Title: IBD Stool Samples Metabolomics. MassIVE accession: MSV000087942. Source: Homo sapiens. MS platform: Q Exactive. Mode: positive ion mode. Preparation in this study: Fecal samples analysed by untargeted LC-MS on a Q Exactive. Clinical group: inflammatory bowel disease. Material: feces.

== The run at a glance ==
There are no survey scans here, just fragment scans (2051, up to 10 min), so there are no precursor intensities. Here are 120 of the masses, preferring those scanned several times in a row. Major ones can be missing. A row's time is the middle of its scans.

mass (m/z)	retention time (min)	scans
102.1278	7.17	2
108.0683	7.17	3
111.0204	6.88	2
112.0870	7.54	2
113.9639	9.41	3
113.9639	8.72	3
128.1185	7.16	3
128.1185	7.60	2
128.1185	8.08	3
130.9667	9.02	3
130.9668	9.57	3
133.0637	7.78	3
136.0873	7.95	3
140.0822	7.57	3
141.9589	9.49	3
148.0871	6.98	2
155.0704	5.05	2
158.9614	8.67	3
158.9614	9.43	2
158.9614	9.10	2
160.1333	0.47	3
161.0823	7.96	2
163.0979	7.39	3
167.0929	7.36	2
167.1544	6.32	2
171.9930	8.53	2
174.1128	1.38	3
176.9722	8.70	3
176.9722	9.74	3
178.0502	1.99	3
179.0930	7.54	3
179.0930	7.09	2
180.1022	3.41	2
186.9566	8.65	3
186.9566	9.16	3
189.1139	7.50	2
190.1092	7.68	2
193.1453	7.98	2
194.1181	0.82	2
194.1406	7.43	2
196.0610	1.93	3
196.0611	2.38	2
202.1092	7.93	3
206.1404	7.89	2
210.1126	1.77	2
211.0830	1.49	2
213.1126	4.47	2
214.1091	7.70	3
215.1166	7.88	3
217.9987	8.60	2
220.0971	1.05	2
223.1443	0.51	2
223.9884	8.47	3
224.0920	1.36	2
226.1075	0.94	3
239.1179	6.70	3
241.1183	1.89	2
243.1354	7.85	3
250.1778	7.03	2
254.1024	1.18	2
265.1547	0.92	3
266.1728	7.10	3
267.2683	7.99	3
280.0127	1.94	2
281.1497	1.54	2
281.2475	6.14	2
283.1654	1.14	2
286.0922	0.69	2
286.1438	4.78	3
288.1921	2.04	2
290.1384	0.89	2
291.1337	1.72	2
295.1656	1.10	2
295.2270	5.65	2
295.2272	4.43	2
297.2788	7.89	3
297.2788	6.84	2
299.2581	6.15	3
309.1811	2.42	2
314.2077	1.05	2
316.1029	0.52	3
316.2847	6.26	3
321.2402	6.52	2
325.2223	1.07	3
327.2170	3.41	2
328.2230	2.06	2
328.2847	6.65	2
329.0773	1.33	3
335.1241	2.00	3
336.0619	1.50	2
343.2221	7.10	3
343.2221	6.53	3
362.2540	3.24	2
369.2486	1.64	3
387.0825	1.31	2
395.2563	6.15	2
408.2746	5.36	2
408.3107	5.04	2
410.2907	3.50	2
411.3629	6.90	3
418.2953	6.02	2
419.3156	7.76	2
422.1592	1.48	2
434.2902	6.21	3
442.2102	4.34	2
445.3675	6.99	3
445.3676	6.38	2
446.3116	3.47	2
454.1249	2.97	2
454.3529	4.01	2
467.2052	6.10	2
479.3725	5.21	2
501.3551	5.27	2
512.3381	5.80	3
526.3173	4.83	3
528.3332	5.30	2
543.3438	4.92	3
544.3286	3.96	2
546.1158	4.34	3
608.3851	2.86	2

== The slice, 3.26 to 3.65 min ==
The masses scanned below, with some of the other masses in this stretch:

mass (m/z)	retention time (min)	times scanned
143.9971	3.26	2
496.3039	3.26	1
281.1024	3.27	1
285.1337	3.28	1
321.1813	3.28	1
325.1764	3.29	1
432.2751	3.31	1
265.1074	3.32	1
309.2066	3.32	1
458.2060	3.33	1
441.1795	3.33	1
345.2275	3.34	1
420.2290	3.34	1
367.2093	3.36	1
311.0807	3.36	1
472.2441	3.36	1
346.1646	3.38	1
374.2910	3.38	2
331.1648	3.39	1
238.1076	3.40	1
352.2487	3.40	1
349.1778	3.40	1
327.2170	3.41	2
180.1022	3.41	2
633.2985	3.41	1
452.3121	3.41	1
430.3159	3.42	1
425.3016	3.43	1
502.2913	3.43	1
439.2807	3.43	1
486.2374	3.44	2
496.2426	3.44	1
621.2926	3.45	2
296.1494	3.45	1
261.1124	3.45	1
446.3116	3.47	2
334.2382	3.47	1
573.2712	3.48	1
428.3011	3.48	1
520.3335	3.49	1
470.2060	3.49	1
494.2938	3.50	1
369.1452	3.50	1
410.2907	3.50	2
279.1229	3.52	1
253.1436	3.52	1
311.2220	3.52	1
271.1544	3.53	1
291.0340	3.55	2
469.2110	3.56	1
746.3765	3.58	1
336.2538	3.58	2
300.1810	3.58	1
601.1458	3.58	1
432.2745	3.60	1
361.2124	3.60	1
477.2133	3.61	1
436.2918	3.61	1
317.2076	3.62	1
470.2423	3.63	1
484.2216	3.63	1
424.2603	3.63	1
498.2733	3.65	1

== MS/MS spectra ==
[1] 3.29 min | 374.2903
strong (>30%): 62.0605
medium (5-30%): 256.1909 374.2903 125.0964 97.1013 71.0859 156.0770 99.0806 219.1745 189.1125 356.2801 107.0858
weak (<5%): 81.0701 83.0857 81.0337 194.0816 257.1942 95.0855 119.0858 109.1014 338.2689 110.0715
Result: Likely formula C20H39NO5 ([M+H]+, ion C20H40NO5+).
Assigned peaks:
- 62.0605 C2H8NO+
- 71.0859 C5H11+
- 81.0337 C5H5O+
- 81.0701 C6H9+
- 83.0857 C6H11+
- 97.1013 C7H13+
- 99.0806 C6H11O+
- 107.0858 C8H11+
- 125.0964 C8H13O+
- 189.1125 C9H17O4+
- 256.1909 C14H26NO3+
- 356.2801 C20H38NO4+ (loss of H2O)
- 374.2903 C20H40NO5+ precursor

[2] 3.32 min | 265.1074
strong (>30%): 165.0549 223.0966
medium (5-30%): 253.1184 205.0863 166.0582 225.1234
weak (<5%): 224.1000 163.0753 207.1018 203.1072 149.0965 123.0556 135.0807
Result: The ion is C14H17O5+.
Assigned peaks:
- 163.0753 C10H11O2+
- 165.0549 C9H9O3+
- 205.0863 C12H13O3+ (loss of C2H4O2)
- 223.0966 C12H15O4+ (loss of C2H2O)

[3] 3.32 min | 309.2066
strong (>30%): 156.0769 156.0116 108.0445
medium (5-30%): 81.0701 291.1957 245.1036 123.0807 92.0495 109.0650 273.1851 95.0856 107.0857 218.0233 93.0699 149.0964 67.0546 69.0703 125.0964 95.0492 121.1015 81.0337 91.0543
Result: The ion is C18H29O4+.

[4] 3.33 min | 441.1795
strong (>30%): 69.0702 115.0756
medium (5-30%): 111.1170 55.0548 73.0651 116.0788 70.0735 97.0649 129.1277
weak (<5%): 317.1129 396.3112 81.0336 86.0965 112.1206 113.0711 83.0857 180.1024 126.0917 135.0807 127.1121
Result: By mass alone: 129.1277 C8H17O+, 115.0756 C6H11O2+, 111.1170 C8H15+, 97.0649 C6H9O+, 73.0651 C4H9O+, 69.0702 C5H9+, 55.0548 C4H7+.

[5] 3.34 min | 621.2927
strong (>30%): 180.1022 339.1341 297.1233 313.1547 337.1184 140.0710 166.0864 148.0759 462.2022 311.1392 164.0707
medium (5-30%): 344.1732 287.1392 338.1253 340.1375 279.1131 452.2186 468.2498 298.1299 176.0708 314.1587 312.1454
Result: Likely formula C33H40N4O8 ([M+H]+, ion C33H41N4O8+).
Assigned peaks:
- 140.0710 C7H10NO2+
- 148.0759 C9H10NO+
- 164.0707 C9H10NO2+
- 166.0864 C9H12NO2+
- 176.0708 C10H10NO2+
- 180.1022 C10H14NO2+
- 279.1131 C17H15N2O2+
- 287.1392 C16H19N2O3+
- 297.1233 C17H17N2O3+
- 298.1299 C14H20NO6+
- 311.1392 C18H19N2O3+
- 313.1547 C18H21N2O3+
- 337.1184 C19H17N2O4+
- 339.1341 C19H19N2O4+
- 344.1732 C19H24N2O4+•
- 452.2186 C25H30N3O5+
- 462.2022 C26H28N3O5+
- 468.2498 C26H34N3O5+

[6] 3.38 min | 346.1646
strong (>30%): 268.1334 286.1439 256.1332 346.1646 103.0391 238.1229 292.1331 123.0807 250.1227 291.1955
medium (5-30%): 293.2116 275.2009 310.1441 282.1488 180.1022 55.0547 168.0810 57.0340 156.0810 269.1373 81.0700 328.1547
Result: Likely formula C19H23NO5 ([M+H]+, ion C19H24NO5+).
Assigned peaks:
- 55.0547 C4H7+
- 57.0340 C3H5O+
- 81.0700 C6H9+
- 103.0391 C4H7O3+
- 123.0807 C8H11O+
- 156.0810 C11H10N+
- 168.0810 C12H10N+
- 180.1022 C10H14NO2+
- 238.1229 C16H16NO+
- 250.1227 C17H16NO+
- 256.1332 C16H18NO2+ (loss of C3H6O3)
- 268.1334 C17H18NO2+ (loss of C2H6O3)
- 282.1488 C18H20NO2+ (loss of CH2O2 + H2O)
- 286.1439 C17H20NO3+ (loss of C2H4O2)
- 292.1331 C19H18NO2+ (loss of 3 H2O)
- 310.1441 C19H20NO3+ (loss of 2 H2O)
- 328.1547 C19H22NO4+ (loss of H2O)
- 346.1646 C19H24NO5+ precursor

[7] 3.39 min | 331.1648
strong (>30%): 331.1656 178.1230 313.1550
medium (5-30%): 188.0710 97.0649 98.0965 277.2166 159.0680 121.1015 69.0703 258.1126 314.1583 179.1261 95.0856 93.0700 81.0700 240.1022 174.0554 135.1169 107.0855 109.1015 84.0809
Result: Tentative composition C18H23N2O4+. This spectrum alone may not be enough to confirm it.
Assigned peaks:
- 69.0703 C5H9+
- 81.0700 C6H9+
- 84.0809 C5H10N+
- 93.0700 C7H9+
- 95.0856 C7H11+
- 97.0649 C6H9O+
- 98.0965 C6H12N+
- 107.0855 C8H11+
- 109.1015 C8H13+
- 121.1015 C9H13+
- 135.1169 C10H15+
- 159.0680 C10H9NO+•
- 174.0554 C10H8NO2+
- 178.1230 C11H16NO+
- 188.0710 C11H10NO2+
- 240.1022 C15H14NO2+ (loss of C3H9NO2)
- 258.1126 C15H16NO3+ (loss of C3H7NO)
- 313.1550 C18H21N2O3+ (loss of H2O)
- 331.1656 C18H23N2O4+ precursor

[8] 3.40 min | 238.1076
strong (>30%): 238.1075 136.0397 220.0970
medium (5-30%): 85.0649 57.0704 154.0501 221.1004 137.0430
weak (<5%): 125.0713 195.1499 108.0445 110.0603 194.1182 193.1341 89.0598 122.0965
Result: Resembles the [M+H]+ spectrum of N-Acetyl Mesalazine (CC(=O)Nc1ccc(O)c(C(=O)O)c1, m/z 196.0604); the precursor differs by +C3H6. 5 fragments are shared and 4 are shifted. So [M+H]+ of C12H15NO4. The link is tentative.
Assigned peaks:
- 108.0445 C6H6NO+
- 136.0397 C7H6NO2+
- 154.0501 C7H8NO3+ (loss of C5H8O)
- 194.1182 C11H16NO2+ (loss of CO2)
- 220.0970 C12H14NO3+ (loss of H2O)
- 238.1075 C12H16NO4+ precursor

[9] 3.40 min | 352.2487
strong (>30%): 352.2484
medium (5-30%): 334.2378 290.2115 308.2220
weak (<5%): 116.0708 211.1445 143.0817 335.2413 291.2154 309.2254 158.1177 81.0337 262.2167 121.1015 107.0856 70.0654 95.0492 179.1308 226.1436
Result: Likely formula C20H33NO4 ([M+H]+, ion C20H34NO4+).
Assigned peaks:
- 70.0654 C4H8N+
- 81.0337 C5H5O+
- 95.0492 C6H7O+
- 107.0856 C8H11+
- 116.0708 C5H10NO2+
- 121.1015 C9H13+
- 158.1177 C8H16NO2+
- 226.1436 C12H20NO3+
- 262.2167 C17H28NO+ (loss of C3H6O3)
- 290.2115 C18H28NO2+ (loss of C2H6O2)
- 308.2220 C18H30NO3+ (loss of C2H4O)
- 334.2378 C20H32NO3+ (loss of H2O)
- 352.2484 C20H34NO4+ precursor

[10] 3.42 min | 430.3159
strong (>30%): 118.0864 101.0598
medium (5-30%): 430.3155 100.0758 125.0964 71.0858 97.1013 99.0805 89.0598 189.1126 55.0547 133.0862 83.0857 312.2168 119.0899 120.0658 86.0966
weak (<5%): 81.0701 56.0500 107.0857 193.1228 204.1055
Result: Formula C23H43NO6 ([M+H]+), rings plus double bonds: 3. No structure assigned.
Assigned peaks:
- 55.0547 C4H7+
- 56.0500 C3H6N+
- 71.0858 C5H11+
- 81.0701 C6H9+
- 83.0857 C6H11+
- 86.0966 C5H12N+
- 97.1013 C7H13+
- 99.0805 C6H11O+
- 100.0758 C5H10NO+
- 101.0598 C5H9O2+
- 107.0857 C8H11+
- 118.0864 C5H12NO2+
- 120.0658 C4H10NO3+
- 125.0964 C8H13O+
- 189.1126 C9H17O4+
- 193.1228 C12H17O2+
- 312.2168 C17H30NO4+
- 430.3155 C23H44NO6+ precursor

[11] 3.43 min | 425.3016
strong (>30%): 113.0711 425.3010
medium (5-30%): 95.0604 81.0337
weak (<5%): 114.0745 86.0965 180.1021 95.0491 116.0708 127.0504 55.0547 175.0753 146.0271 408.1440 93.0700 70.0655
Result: Candidate ion formulas, none certain: C23H41N2O5+, score 0.65. The first would be C23H40N2O5 as [M+H]+. Under C23H41N2O5+: assigned product ions: 113.0711 C5H9N2O+, 95.0604 C5H7N2+, 81.0337 C5H5O+.

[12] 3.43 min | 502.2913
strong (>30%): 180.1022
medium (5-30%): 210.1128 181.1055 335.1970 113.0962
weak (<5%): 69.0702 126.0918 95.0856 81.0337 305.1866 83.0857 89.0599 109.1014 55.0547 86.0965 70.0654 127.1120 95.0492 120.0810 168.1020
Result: Candidate ion formulas, none certain: C27H40N3O6+, score 0.51. The first would be C27H39N3O6 as [M+H]+. Under C27H40N3O6+: assigned ions: 335.1970 C18H27N2O4+, 210.1128 C11H16NO3+, 180.1022 C10H14NO2+, 126.0918 C7H12NO+, 113.0962 C7H13O+, 95.0856 C7H11+, 69.0702 C5H9+.

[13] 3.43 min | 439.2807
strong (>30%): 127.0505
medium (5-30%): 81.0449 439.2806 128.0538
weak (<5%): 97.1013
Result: Candidate ion formulas, none certain: C23H39N2O6+, score 0.73. Under C23H39N2O6+: assigned ions: 127.0505 C5H7N2O2+, 81.0449 C4H5N2+.

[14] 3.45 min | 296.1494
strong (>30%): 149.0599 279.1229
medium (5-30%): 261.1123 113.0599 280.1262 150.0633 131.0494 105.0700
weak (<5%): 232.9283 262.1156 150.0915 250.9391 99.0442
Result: The ion is C15H22NO5+.
Assigned peaks:
- 105.0700 C8H9+
- 113.0599 C6H9O2+
- 131.0494 C9H7O+
- 149.0599 C9H9O2+
- 261.1123 C15H17O4+ (loss of H2O + NH3)
- 279.1229 C15H19O5+ (loss of NH3)

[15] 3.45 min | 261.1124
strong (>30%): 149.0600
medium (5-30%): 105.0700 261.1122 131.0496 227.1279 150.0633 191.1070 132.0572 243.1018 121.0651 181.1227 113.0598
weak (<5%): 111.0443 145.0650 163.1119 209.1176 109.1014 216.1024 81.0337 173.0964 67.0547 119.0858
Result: The ion is C15H17O4+. Class: Prenol lipids.
Assigned peaks:
- 105.0700 C8H9+
- 113.0598 C6H9O2+
- 121.0651 C8H9O+
- 131.0496 C9H7O+
- 149.0600 C9H9O2+
- 191.1070 C12H15O2+ (loss of C3H2O2)
- 243.1018 C15H15O3+ (loss of H2O)
- 261.1122 C15H17O4+ precursor

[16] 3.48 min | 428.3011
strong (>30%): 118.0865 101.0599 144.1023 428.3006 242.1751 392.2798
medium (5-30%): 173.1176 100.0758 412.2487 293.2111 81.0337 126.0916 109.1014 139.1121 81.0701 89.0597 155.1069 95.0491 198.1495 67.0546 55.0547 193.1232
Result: Likely formula C23H41NO6 ([M+H]+, ion C23H42NO6+).
Assigned peaks:
- 55.0547 C4H7+
- 67.0546 C5H7+
- 81.0337 C5H5O+
- 81.0701 C6H9+
- 95.0491 C6H7O+
- 100.0758 C5H10NO+
- 101.0599 C5H9O2+
- 109.1014 C8H13+
- 118.0865 C5H12NO2+
- 126.0916 C7H12NO+
- 139.1121 C9H15O+
- 144.1023 C7H14NO2+
- 155.1069 C9H15O2+
- 173.1176 C9H17O3+
- 193.1232 C12H17O2+
- 198.1495 C11H20NO2+
- 242.1751 C13H24NO3+
- 293.2111 C18H29O3+
- 392.2798 C23H38NO4+ (loss of 2 H2O)
- 428.3006 C23H42NO6+ precursor

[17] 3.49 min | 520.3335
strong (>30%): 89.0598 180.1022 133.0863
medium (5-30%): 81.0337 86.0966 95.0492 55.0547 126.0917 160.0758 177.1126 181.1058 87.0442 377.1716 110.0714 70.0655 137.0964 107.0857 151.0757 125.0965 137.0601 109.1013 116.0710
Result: Tentative composition C22H50NO12+. Class: Organooxygen compounds.
Assigned peaks:
- 55.0547 C4H7+
- 81.0337 C5H5O+
- 87.0442 C4H7O2+
- 89.0598 C4H9O2+
- 95.0492 C6H7O+
- 107.0857 C8H11+
- 109.1013 C8H13+
- 125.0965 C8H13O+
- 133.0863 C6H13O3+
- 137.0601 C8H9O2+
- 137.0964 C9H13O+
- 151.0757 C9H11O2+
- 160.0758 C10H10NO+
- 177.1126 C8H17O4+
- 180.1022 C10H14NO2+

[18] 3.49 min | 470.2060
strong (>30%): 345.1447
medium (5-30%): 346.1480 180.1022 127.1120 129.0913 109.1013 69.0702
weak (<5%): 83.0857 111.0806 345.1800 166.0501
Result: By mass alone: 129.0913 C7H13O2+, 127.1120 C8H15O+, 109.1013 C8H13+, 69.0702 C5H9+.

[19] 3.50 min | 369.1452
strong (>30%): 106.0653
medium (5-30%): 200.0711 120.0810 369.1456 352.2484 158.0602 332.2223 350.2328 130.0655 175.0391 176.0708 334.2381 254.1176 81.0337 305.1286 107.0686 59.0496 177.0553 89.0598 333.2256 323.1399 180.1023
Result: Candidate ion formulas, none certain: C20H21N2O5+, score 0.65. The first would be C20H20N2O5 as [M+H]+. Under C20H21N2O5+: assigned product ions: 323.1399 C19H19N2O3+, 305.1286 C19H17N2O2+, 254.1176 C16H16NO2+, 200.0711 C12H10NO2+, 180.1023 C10H14NO2+, 177.0553 C10H9O3+, 176.0708 C10H10NO2+, 175.0391 C10H7O3+, 158.0602 C10H8NO+, 130.0655 C9H8N+, 120.0810 C8H10N+, 106.0653 C7H8N+, 81.0337 C5H5O+, 59.0496 C3H7O+.

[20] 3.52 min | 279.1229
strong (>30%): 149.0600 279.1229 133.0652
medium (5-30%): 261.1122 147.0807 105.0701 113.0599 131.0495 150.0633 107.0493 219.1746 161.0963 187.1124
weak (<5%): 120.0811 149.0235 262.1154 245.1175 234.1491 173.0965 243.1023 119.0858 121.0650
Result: Likely formula C15H18O5 ([M+H]+, ion C15H19O5+).
Assigned peaks:
- 105.0701 C8H9+
- 107.0493 C7H7O+
- 113.0599 C6H9O2+
- 131.0495 C9H7O+
- 133.0652 C9H9O+
- 147.0807 C10H11O+
- 149.0235 C8H5O3+
- 149.0600 C9H9O2+
- 161.0963 C11H13O+
- 187.1124 C13H15O+ (loss of C2H4O4)
- 261.1122 C15H17O4+ (loss of H2O)
- 279.1229 C15H19O5+ precursor
Candidates for C15H18O5 [M+H]+, with the chance of each:
- 0.15 CC(CC(=O)CC(C)c1ccc(C(=O)O)cc1)C(=O)O (in silico)
- 0.85 none of these

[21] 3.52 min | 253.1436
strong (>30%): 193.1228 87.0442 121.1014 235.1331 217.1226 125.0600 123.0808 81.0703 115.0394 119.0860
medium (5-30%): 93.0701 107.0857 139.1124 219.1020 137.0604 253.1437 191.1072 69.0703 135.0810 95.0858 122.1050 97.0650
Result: The ion is C14H21O4+.
Assigned peaks:
- 69.0703 C5H9+
- 81.0703 C6H9+
- 87.0442 C4H7O2+
- 93.0701 C7H9+
- 95.0858 C7H11+
- 97.0650 C6H9O+
- 107.0857 C8H11+
- 115.0394 C5H7O3+
- 119.0860 C9H11+
- 121.1014 C9H13+
- 123.0808 C8H11O+
- 125.0600 C7H9O2+
- 135.0810 C9H11O+
- 137.0604 C8H9O2+
- 139.1124 C9H15O+
- 191.1072 C12H15O2+ (loss of C2H6O2)
- 193.1228 C12H17O2+ (loss of C2H4O2)
- 217.1226 C14H17O2+ (loss of 2 H2O)
- 219.1020 C13H15O3+
- 235.1331 C14H19O3+ (loss of H2O)
- 253.1437 C14H21O4+ precursor

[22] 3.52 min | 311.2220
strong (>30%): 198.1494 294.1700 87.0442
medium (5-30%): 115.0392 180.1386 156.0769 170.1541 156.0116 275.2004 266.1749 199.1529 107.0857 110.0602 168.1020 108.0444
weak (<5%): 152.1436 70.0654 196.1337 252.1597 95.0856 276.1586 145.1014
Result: Precursor loses 2 H2O to 275.2004. By mass alone: 115.0392 C5H7O3+, 110.0602 C6H8NO+, 108.0444 C6H6NO+, 107.0857 C8H11+, 87.0442 C4H7O2+.

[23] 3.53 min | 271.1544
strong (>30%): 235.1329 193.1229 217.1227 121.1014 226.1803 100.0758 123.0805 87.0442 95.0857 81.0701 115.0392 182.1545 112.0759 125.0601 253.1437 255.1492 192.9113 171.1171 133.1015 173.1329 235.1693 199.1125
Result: The ion is C14H23O5+.
Assigned peaks:
- 81.0701 C6H9+
- 87.0442 C4H7O2+
- 95.0857 C7H11+
- 115.0392 C5H7O3+
- 121.1014 C9H13+
- 123.0805 C8H11O+
- 125.0601 C7H9O2+
- 133.1015 C10H13+
- 171.1171 C13H15+
- 173.1329 C13H17+
- 193.1229 C12H17O2+ (loss of C2H6O3)
- 199.1125 C14H15O+
- 217.1227 C14H17O2+ (loss of 3 H2O)
- 235.1329 C14H19O3+ (loss of 2 H2O)
- 253.1437 C14H21O4+ (loss of H2O)

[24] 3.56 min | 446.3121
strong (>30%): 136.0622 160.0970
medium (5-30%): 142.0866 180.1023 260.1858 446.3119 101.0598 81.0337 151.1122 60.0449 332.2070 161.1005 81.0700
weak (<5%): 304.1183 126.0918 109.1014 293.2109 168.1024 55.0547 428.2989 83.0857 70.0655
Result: Tentative composition C23H44NO7+. Another ion of the same compound would help confirm this.
Assigned peaks:
- 55.0547 C4H7+
- 60.0449 C2H6NO+
- 81.0337 C5H5O+
- 81.0700 C6H9+
- 101.0598 C5H9O2+
- 109.1014 C8H13+
- 126.0918 C7H12NO+
- 142.0866 C7H12NO2+
- 151.1122 C10H15O+
- 160.0970 C7H14NO3+
- 168.1024 C9H14NO2+
- 180.1023 C10H14NO2+
- 260.1858 C13H26NO4+
- 332.2070 C16H30NO6+
- 446.3119 C23H44NO7+ precursor

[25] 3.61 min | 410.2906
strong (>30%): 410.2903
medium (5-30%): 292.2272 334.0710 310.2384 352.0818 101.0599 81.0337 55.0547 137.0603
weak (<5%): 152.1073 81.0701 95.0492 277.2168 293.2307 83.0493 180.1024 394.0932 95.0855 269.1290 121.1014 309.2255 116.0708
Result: Appears at about the same time as scan 16, and the two masses fit one molecule, C23H41NO6, as [M+H]+ there and [M+H-H2O]+ here. The ion is then C23H40NO5+.
Assigned peaks:
- 55.0547 C4H7+
- 81.0337 C5H5O+
- 81.0701 C6H9+
- 83.0493 C5H7O+
- 95.0492 C6H7O+
- 95.0855 C7H11+
- 101.0599 C5H9O2+
- 116.0708 C5H10NO2+
- 121.1014 C9H13+
- 137.0603 C8H9O2+
- 152.1073 C9H14NO+
- 180.1024 C10H14NO2+
- 277.2168 C18H29O2+
- 292.2272 C18H30NO2+
- 310.2384 C18H32NO3+
- 410.2903 C23H40NO5+ precursor

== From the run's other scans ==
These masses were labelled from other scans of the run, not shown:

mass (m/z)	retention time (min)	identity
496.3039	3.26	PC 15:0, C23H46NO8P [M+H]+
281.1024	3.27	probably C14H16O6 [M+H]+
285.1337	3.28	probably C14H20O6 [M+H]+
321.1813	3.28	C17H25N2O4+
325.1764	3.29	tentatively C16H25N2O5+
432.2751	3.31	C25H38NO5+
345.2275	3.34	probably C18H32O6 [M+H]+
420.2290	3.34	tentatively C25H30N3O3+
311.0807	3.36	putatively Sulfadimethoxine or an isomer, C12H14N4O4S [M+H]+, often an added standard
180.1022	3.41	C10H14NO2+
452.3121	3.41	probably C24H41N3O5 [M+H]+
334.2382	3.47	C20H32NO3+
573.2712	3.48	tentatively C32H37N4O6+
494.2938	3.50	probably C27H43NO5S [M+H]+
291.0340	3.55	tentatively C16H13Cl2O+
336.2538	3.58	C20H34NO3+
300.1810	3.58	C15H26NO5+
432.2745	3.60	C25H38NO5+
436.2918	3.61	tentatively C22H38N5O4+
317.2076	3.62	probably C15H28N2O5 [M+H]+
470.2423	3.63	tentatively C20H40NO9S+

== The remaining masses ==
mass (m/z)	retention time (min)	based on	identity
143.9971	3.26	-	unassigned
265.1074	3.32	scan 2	C14H17O5+
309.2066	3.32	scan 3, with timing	probably [M+H-2H2O]+ of the molecule that gives 345.2275 (C18H32O6)
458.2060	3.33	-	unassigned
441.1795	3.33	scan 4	unassigned
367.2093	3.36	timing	probably [M+Na]+ of the molecule that gives 345.2275 (C18H32O6)
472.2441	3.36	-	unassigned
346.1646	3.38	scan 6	probably C19H23NO5 [M+H]+
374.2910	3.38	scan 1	probably C20H39NO5 [M+H]+
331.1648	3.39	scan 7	tentatively C18H23N2O4+
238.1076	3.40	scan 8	probably C12H15NO4 [M+H]+
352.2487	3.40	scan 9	probably C20H33NO4 [M+H]+
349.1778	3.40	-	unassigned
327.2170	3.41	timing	probably [M+H-H2O]+ of the molecule that gives 345.2275 (C18H32O6)
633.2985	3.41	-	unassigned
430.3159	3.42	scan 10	probably C23H43NO6 [M+H]+
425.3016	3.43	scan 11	unassigned
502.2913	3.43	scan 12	unassigned
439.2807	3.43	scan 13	unassigned
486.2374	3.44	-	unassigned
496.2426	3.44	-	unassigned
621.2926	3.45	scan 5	probably C33H40N4O8 [M+H]+
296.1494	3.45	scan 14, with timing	probably [M+NH4]+ of the molecule that gives 279.1229 (C15H18O5)
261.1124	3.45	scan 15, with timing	probably [M+H-H2O]+ of the molecule that gives 279.1229 (C15H18O5)
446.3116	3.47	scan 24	tentatively C23H44NO7+
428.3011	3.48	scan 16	probably C23H41NO6 [M+H]+
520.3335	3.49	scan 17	tentatively C22H50NO12+
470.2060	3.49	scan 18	unassigned
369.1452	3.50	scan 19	unassigned
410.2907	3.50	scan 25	tentatively C23H40NO5+
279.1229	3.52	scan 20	probably C15H18O5 [M+H]+
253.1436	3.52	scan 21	C14H21O4+
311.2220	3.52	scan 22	unassigned
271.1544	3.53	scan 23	C14H23O5+
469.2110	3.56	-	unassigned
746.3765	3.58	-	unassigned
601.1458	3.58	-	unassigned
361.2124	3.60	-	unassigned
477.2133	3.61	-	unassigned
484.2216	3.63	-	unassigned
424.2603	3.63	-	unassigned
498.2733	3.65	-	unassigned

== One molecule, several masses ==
- At 3.34 min, 4 masses probably come from one molecule, C18H32O6: 345.2275 [M+H]+, 367.2093 [M+Na]+, 327.2170 [M+H-H2O]+ and 309.2066 [M+H-2H2O]+.
- At 3.52 min, 3 masses probably come from one molecule, C15H18O5: 279.1229 [M+H]+, 296.1494 [M+NH4]+ and 261.1124 [M+H-H2O]+.